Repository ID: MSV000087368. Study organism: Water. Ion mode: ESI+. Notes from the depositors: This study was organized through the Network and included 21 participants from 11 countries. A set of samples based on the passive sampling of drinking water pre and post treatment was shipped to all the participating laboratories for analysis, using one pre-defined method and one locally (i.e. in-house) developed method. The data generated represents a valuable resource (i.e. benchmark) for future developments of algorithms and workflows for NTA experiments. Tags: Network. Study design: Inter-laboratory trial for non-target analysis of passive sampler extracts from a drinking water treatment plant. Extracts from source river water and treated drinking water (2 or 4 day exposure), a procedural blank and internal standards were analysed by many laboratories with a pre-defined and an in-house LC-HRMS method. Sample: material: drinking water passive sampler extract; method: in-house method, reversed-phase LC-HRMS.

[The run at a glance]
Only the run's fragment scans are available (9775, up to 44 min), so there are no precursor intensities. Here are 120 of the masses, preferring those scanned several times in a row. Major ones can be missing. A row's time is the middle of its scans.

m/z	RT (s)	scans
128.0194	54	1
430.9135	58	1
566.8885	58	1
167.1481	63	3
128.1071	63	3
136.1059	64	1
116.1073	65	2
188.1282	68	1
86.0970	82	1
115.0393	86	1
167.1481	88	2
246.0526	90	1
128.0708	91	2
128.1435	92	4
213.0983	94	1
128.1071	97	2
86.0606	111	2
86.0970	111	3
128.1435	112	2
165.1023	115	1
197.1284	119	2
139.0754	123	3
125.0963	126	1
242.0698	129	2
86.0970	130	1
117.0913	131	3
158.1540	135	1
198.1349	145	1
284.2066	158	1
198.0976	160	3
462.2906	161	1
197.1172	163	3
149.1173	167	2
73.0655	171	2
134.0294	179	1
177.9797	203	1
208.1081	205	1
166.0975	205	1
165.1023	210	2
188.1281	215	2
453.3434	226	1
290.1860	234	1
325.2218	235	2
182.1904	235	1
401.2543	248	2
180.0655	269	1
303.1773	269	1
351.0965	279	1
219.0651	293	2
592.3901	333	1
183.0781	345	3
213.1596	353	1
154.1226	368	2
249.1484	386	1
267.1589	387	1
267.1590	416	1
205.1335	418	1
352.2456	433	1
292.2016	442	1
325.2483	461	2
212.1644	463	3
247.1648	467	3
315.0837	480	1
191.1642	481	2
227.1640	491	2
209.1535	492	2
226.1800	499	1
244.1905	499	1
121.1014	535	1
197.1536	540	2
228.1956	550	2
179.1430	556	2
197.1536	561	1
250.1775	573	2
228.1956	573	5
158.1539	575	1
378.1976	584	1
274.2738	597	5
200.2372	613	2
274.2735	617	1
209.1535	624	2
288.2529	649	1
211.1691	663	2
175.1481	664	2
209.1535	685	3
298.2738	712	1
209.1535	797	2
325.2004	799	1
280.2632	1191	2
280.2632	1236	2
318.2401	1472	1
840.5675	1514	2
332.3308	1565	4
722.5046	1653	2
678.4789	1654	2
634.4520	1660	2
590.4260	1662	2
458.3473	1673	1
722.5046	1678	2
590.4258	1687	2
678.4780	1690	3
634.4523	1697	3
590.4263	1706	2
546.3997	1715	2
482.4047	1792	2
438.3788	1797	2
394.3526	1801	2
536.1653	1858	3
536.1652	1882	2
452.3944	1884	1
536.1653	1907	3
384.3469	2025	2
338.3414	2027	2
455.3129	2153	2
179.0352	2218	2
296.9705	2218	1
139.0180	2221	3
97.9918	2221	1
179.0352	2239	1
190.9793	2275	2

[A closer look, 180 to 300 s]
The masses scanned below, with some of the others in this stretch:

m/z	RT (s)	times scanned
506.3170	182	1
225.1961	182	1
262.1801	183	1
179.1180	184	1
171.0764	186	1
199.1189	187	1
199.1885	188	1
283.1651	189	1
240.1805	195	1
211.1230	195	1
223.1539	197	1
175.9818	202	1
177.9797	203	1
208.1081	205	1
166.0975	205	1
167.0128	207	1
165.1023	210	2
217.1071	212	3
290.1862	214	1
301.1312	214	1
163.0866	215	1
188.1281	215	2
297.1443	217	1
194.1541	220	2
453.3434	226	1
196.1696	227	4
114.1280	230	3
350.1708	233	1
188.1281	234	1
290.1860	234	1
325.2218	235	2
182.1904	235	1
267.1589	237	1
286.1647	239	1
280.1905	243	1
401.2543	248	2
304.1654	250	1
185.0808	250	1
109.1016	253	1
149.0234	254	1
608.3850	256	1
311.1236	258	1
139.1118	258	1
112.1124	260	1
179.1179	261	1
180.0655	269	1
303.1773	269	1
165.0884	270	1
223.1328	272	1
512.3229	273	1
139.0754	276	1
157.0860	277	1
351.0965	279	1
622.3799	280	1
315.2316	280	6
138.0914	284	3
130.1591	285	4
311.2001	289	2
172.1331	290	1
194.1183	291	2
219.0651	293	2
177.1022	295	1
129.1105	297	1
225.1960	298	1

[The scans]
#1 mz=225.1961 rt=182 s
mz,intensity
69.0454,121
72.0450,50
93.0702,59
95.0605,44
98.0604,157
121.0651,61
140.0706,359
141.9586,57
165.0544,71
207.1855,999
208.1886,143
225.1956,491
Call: C13H25N2O+; most likely C13H24N2O as [M+H]+. No structure assigned.
Assigned peaks: 69.0454 = C3H5N2+ | 72.0450 = C3H6NO+ | 93.0702 = C7H9+ | 95.0605 = C5H7N2+ | 98.0604 = C5H8NO+ | 121.0651 = C8H9O+ | 207.1855 = C13H23N2+ (loss of H2O) | 225.1956 = precursor

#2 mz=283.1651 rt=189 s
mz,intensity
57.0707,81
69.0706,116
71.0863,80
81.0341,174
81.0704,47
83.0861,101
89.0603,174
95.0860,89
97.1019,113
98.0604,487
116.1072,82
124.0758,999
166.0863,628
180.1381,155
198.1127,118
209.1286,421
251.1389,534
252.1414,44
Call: Best ion formula, uncertain: C14H23N2O4+. The call may need more than this one scan.
Assigned peaks: 57.0707 = C4H9+ | 69.0706 = C5H9+ | 71.0863 = C5H11+ | 81.0341 = C5H5O+ | 81.0704 = C6H9+ | 83.0861 = C6H11+ | 95.0860 = C7H11+ | 97.1019 = C7H13+ | 98.0604 = C5H8NO+ | 116.1072 = C6H14NO+ | 124.0758 = C7H10NO+ | 166.0863 = C9H12NO2+ | 180.1381 = C11H18NO+ | 198.1127 = C10H16NO3+ (loss of C4H7NO) | 209.1286 = C11H17N2O2+ (loss of C3H6O2) | 251.1389 = C13H19N2O3+ (loss of CH4O)

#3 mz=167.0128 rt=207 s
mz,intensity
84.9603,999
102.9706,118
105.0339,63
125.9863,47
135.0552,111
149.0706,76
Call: Likely inorganic or metal-containing ion.

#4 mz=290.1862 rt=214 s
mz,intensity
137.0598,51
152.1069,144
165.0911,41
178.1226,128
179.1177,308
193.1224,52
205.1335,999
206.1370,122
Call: Best ion formula, uncertain: C16H24N3O2+.
Assigned peaks: 137.0598 = C8H9O2+ | 152.1069 = C9H14NO+ | 165.0911 = C10H13O2+ | 178.1226 = C11H16NO+ | 179.1177 = C10H15N2O+ | 193.1224 = C12H17O2+ (loss of C4H7N3) | 205.1335 = C12H17N2O+ (loss of C4H7NO)

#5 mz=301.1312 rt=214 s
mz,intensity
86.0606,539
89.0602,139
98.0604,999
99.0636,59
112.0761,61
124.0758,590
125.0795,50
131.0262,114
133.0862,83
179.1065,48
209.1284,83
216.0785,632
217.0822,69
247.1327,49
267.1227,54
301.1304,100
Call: Fragments with one fitting formula: 133.0862 C6H13O3+, 124.0758 C7H10NO+, 112.0761 C6H10NO+, 98.0604 C5H8NO+.

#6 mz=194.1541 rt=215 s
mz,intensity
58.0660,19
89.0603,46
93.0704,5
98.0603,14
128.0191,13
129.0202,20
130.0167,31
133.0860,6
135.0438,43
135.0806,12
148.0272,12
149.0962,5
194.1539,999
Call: Best ion formula, uncertain: C12H20NO+. The call may need more than this one scan.

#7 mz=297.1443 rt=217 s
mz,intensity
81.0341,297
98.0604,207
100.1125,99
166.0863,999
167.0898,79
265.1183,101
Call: Best ion formula, uncertain: C14H21N2O5+.
Assigned peaks: 81.0341 = C5H5O+ | 98.0604 = C5H8NO+ | 100.1125 = C6H14N+ | 166.0863 = C9H12NO2+ | 265.1183 = C13H17N2O4+ (loss of CH4O)

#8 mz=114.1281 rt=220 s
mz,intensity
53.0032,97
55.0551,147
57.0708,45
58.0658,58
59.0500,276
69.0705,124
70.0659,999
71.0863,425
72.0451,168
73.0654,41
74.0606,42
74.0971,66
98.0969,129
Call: C7H16N+; most likely C7H15N as [M+H]+. No structure assigned. A better scan would help confirm this.
Assigned peaks: 55.0551 = C4H7+ (loss of C3H9N) | 57.0708 = C4H9+ (loss of C3H7N) | 58.0658 = C3H8N+ (loss of C4H8) | 69.0705 = C5H9+ (loss of C2H7N) | 70.0659 = C4H8N+ (loss of C3H8) | 71.0863 = C5H11+ (loss of C2H5N) | 74.0971 = C4H12N+ (loss of C3H4) | 98.0969 = C6H12N+ (loss of CH4)
Ranked candidates for C7H15N [M+H]+: Azocane, C1CCCNCCC1 (0.10) | 2,6-Dimethylpiperidine, CC1CCCC(C)N1 (0.04) | 2-ethylpiperidine, CCC1CCCCN1 (0.04) | 2,4-dimethylpiperidine, CC1CCNC(C)C1 (0.03) | something else (0.79)

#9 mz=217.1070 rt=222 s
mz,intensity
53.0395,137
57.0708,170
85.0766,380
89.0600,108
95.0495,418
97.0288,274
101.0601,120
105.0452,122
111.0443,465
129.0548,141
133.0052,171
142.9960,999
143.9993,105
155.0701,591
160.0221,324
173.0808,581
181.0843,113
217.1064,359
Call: Best ion formula, uncertain: C10H17O5+.
Assigned peaks: 53.0395 = C4H5+ | 57.0708 = C4H9+ | 89.0600 = C4H9O2+ | 95.0495 = C6H7O+ | 97.0288 = C5H5O2+ | 101.0601 = C5H9O2+ | 111.0443 = C6H7O2+ | 129.0548 = C6H9O3+ (loss of C4H8O2) | 155.0701 = C8H11O3+ (loss of C2H6O2) | 173.0808 = C8H13O4+ (loss of C2H4O) | 217.1064 = precursor

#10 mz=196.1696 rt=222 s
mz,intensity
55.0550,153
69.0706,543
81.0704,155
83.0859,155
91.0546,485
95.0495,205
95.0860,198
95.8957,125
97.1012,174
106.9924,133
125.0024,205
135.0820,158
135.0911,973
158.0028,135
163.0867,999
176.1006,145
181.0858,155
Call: Best ion formula, uncertain: C12H22NO+. A better scan would help confirm this. Much of the strong signal is not assigned to this ion.

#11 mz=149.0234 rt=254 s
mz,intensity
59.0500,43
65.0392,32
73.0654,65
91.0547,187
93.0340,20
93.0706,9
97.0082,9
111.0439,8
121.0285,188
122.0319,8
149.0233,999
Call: The ion is C8H5O3+. Possibly formed in the source.

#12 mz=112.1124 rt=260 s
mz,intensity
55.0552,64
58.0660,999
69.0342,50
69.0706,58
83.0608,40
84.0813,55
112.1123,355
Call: Best ion formula, uncertain: C7H14N+. The call may need more than this one scan.
Assigned peaks: 55.0552 = C4H7+ (loss of C3H7N) | 58.0660 = C3H8N+ (loss of C4H6) | 69.0706 = C5H9+ (loss of C2H5N) | 84.0813 = C5H10N+ (loss of C2H4) | 112.1123 = precursor
Ranked candidates for C7H14N [M]+: 1,1-dimethyl-3,6-dihydro-2H-pyridin-1-ium, C[N+]1(C)CC=CCC1 (0.22) | something else (0.78)

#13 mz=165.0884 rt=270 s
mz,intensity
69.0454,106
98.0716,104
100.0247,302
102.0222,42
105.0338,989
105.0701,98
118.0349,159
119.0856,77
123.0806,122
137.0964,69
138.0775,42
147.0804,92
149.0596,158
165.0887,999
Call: Best ion formula, uncertain: C6H9N6+. The call may need more than this one scan. Much of the strong signal is not assigned to this ion.

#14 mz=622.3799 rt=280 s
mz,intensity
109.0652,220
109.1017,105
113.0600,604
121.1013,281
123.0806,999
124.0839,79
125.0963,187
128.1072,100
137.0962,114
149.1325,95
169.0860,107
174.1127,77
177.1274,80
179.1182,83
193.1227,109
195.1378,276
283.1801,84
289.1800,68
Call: Fragments with one fitting formula: 174.1127 C8H16NO3+, 169.0860 C9H13O3+, 149.1325 C11H17+, 137.0962 C9H13O+, 128.1072 C7H14NO+, 125.0963 C8H13O+, 123.0806 C8H11O+, 121.1013 C9H13+, 113.0600 C6H9O2+, 109.1017 C8H13+, 109.0652 C7H9O+.

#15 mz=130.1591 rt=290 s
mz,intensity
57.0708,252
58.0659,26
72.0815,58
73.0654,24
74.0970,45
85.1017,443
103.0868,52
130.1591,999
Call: The ion is C8H20N+. Class: Organonitrogen compounds.
Assigned peaks: 57.0708 = C4H9+ (loss of C4H11N) | 58.0659 = C3H8N+ (loss of C5H12) | 72.0815 = C4H10N+ (loss of C4H10) | 74.0970 = C4H12N+ (loss of C4H8) | 85.1017 = C6H13+ (loss of C2H7N) | 130.1591 = precursor

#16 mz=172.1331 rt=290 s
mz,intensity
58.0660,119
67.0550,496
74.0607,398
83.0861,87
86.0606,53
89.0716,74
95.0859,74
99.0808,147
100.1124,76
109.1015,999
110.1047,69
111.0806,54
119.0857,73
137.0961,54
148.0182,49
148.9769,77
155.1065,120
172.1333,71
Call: The ion is C9H18NO2+.
Assigned peaks: 67.0550 = C5H7+ | 83.0861 = C6H11+ (loss of C3H7NO2) | 95.0859 = C7H11+ (loss of C2H7NO2) | 99.0808 = C6H11O+ (loss of C3H7NO) | 109.1015 = C8H13+ (loss of CH5NO2) | 111.0806 = C7H11O+ (loss of C2H7NO) | 119.0857 = C9H11+ (loss of 2 H2O + NH3) | 137.0961 = C9H13O+ (loss of H2O + NH3) | 155.1065 = C9H15O2+ (loss of NH3) | 172.1333 = precursor

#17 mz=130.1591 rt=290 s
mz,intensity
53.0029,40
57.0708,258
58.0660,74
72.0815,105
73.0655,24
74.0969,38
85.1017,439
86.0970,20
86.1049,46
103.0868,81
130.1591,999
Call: The ion is C8H20N+. Class: Organonitrogen compounds.
Assigned peaks: 57.0708 = C4H9+ (loss of C4H11N) | 58.0660 = C3H8N+ (loss of C5H12) | 72.0815 = C4H10N+ (loss of C4H10) | 74.0969 = C4H12N+ (loss of C4H8) | 85.1017 = C6H13+ (loss of C2H7N) | 86.0970 = C5H12N+ (loss of C3H8) | 130.1591 = precursor

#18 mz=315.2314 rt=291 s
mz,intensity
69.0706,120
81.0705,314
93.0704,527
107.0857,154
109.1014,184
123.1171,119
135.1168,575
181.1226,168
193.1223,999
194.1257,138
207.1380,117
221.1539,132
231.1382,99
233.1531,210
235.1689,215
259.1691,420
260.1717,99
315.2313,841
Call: C21H31O2+; most likely C21H30O2 as [M+H]+. No structure assigned.
Assigned peaks: 69.0706 = C5H9+ | 81.0705 = C6H9+ | 93.0704 = C7H9+ | 107.0857 = C8H11+ | 109.1014 = C8H13+ | 123.1171 = C9H15+ | 135.1168 = C10H15+ | 181.1226 = C11H17O2+ | 193.1223 = C12H17O2+ | 207.1380 = C13H19O2+ | 221.1539 = C14H21O2+ (loss of C7H10) | 231.1382 = C15H19O2+ (loss of C6H12) | 233.1531 = C15H21O2+ (loss of C6H10) | 235.1689 = C15H23O2+ (loss of C6H8) | 259.1691 = C17H23O2+ (loss of C4H8) | 315.2313 = precursor
Ranked candidates for C21H30O2 [M+H]+: delta9-Tetrahydrocannabinol, CCCCCc1cc(O)c2c(c1)OC(C)(C)C1CCC(C)=CC21 (0.21) | Cannabidiol, C=C(C)C1CCC(C)=CC1c1c(O)cc(CCCCC)cc1O (0.19) | Isotetrahydrocannabinol, C=C(C)C1CCC2(C)CC1c1c(O)cc(CCCCC)cc1O2 (0.04) | C=C(C)C1CCC=C(C)C1c1c(O)cc(CCCCC)cc1O (0.04) | CC=CC1CCC(C)=CC1c1c(O)cc(CCCCC)cc1O (0.04) | something else (0.48)

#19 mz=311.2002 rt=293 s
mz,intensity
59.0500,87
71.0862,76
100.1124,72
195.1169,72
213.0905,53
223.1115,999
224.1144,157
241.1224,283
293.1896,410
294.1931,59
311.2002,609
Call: [M+H]+ of C21H26O2: Cannabinol, CCCCCc1cc(O)c2c(c1)OC(C)(C)c1ccc(C)cc1-2, or an isomer much like it. Class: Benzopyrans.
Assigned peaks: 59.0500 = C3H7O+ | 71.0862 = C5H11+ | 195.1169 = C15H15+ | 213.0905 = C14H13O2+ (loss of C7H14) | 223.1115 = C16H15O+ (loss of C5H12O) | 241.1224 = C16H17O2+ (loss of C5H10) | 293.1896 = C21H25O+ (loss of H2O) | 311.2002 = precursor
Ranked candidates for C21H26O2 [M+H]+: Cannabinol, CCCCCc1cc(O)c2c(c1)OC(C)(C)c1ccc(C)cc1-2 (0.36) | Cannabinodiol, C=C(C)c1ccc(C)cc1-c1c(O)cc(CCCCC)cc1O (0.05) | 6,6,10-trimethyl-3-pentylbenzo[c]chromen-1-ol, CCCCCc1cc(O)c2c(c1)OC(C)(C)c1cccc(C)c1-2 (0.04) | something else (0.55)

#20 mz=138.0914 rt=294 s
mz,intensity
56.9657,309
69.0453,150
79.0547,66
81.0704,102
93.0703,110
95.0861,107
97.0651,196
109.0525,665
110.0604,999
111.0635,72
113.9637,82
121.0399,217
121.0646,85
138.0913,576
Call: C8H12NO+; most likely C8H11NO as [M+H]+. No structure assigned.
Assigned peaks: 79.0547 = C6H7+ (loss of C2H5NO) | 81.0704 = C6H9+ (loss of C2H3NO) | 93.0703 = C7H9+ (loss of CH3NO) | 95.0861 = C7H11+ (loss of HNCO) | 97.0651 = C6H9O+ (loss of C2H3N) | 109.0525 = C6H7NO+• | 110.0604 = C6H8NO+ (loss of C2H4) | 121.0646 = C8H9O+ (loss of NH3) | 138.0913 = precursor
Ranked candidates for C8H11NO [M+H]+: 4-(ethylamino)phenol, CCNc1ccc(O)cc1 (0.15) | something else (0.85)

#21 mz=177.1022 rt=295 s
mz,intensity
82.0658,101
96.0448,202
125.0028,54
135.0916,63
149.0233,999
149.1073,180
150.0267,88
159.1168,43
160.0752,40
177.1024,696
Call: Best ion formula, uncertain: C10H13N2O+.

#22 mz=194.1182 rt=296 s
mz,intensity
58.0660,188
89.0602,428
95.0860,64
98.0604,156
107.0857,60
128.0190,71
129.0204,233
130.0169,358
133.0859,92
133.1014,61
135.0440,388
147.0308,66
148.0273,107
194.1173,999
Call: C11H16NO2+; most likely C11H15NO2 as [M+H]+. No structure assigned.
Assigned peaks: 58.0660 = C3H8N+ | 95.0860 = C7H11+ (loss of C4H5NO2) | 98.0604 = C5H8NO+ (loss of C6H8O) | 107.0857 = C8H11+ (loss of C3H5NO2) | 133.1014 = C10H13+ (loss of CH3NO2) | 135.0440 = C8H7O2+ (loss of C3H9N) | 194.1173 = precursor
Ranked candidates for C11H15NO2 [M+H]+: CNC(C)Cc1cccc(C(=O)O)c1 (in silico) (0.07) | 1,3-Benzodioxolylbutanamine, CCC(N)Cc1ccc2c(c1)OCO2 (0.04) | something else (0.89)

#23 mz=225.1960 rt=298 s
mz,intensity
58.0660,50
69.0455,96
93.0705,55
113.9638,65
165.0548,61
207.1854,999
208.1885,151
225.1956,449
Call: C13H25N2O+; most likely C13H24N2O as [M+H]+. No structure assigned.
Assigned peaks: 58.0660 = C3H8N+ | 69.0455 = C3H5N2+ | 93.0705 = C7H9+ | 207.1854 = C13H23N2+ (loss of H2O) | 225.1956 = precursor
Ranked candidates for C13H24N2O [M+H]+: 1-(1H-imidazol-2-yl)decan-1-ol, CCCCCCCCCC(O)c1ncc[nH]1 (0.36) | 1-(1H-imidazol-2-yl)decan-2-ol, CCCCCCCCC(O)Cc1ncc[nH]1 (0.12) | CCCCCCCCCC(O)c1cnc[nH]1 (in silico) (0.04) | something else (0.48)

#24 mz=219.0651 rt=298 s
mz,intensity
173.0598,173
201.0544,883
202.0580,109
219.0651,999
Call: C12H11O4+; most likely C12H10O4 as [M+H]+. No structure assigned.
Assigned peaks: 173.0598 = C11H9O2+ (loss of CH2O2) | 201.0544 = C12H9O3+ (loss of H2O) | 219.0651 = precursor
Ranked candidates for C12H10O4 [M+H]+: Piperic Acid, O=C(O)C=CC=Cc1ccc2c(c1)OCO2 (0.06) | Ribisin F, O=C1CC(O)C(O)c2oc3ccccc3c21 (0.05) | CC(=O)c1c(O)ccc2c(C)cc(=O)oc12 (0.04) | something else (0.85)

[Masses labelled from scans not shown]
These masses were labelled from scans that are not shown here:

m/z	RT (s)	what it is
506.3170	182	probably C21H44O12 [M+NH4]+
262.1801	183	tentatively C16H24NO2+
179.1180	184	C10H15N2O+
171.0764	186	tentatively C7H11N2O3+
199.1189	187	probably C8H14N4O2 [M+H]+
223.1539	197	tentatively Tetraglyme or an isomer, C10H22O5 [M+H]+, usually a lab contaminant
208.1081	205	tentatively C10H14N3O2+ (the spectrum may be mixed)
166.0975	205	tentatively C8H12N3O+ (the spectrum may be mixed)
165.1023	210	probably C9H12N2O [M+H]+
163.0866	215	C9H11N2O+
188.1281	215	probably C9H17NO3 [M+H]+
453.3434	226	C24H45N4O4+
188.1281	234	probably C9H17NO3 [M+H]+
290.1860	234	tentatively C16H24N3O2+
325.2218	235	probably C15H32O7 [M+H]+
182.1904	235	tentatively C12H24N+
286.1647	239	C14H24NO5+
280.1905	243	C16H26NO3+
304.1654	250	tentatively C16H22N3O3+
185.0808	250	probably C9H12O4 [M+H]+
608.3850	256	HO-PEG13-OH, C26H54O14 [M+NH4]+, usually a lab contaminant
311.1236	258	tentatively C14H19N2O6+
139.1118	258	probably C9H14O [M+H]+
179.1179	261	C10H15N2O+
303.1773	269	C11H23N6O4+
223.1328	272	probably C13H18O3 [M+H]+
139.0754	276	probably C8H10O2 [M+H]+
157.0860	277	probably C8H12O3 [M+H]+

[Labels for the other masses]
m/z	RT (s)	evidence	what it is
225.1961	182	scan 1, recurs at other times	probably C13H24N2O [M+H]+ (perhaps background, or a peak's tail)
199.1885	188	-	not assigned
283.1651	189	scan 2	tentatively C14H23N2O4+
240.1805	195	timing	probably [M+NH4]+ of the molecule that gives 223.1539 (tentatively Tetraglyme or an isomer), usually a lab contaminant
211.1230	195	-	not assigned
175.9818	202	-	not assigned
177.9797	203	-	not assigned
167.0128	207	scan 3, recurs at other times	probably an inorganic or metal-containing ion (perhaps background, or a peak's tail)
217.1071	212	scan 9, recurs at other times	tentatively C10H17O5+ (perhaps background, or a peak's tail)
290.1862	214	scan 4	tentatively C16H24N3O2+
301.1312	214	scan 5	not assigned
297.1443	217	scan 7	tentatively C14H21N2O5+
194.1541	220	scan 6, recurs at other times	tentatively C12H20NO+ (perhaps background, or a peak's tail)
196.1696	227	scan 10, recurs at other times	tentatively C12H22NO+ (the spectrum may be mixed) (perhaps background, or a peak's tail)
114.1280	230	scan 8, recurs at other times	probably C7H15N [M+H]+ (perhaps background, or a peak's tail)
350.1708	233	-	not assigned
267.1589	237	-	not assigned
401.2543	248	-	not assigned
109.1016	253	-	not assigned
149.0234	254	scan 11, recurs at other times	probably C8H5O3+ (perhaps background, or a peak's tail)
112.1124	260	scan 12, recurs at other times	tentatively C7H14N+ (perhaps background, or a peak's tail)
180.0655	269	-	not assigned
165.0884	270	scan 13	tentatively C6H9N6+ (the spectrum may be mixed)
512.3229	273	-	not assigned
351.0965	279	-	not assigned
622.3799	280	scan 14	not assigned
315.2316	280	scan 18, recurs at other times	probably C21H30O2 [M+H]+ (perhaps background, or a peak's tail)
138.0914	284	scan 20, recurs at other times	probably C8H11NO [M+H]+ (perhaps background, or a peak's tail)
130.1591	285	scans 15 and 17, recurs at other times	C8H20N+ (perhaps background, or a peak's tail)
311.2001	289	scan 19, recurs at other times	Cannabinol or an isomer, C21H26O2 [M+H]+ (perhaps background, or a peak's tail)
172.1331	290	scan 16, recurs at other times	C9H18NO2+ (perhaps background, or a peak's tail)
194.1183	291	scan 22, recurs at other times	probably C11H15NO2 [M+H]+ (perhaps background, or a peak's tail)
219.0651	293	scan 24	probably C12H10O4 [M+H]+
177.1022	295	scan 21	tentatively C10H13N2O+
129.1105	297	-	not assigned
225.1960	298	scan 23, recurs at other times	probably C13H24N2O [M+H]+ (perhaps background, or a peak's tail)

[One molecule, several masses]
- At 197 s, 2 masses probably come from one molecule, tentatively Tetraglyme or an isomer (C10H22O5), usually a lab contaminant: 223.1539 [M+H]+ and 240.1805 [M+NH4]+.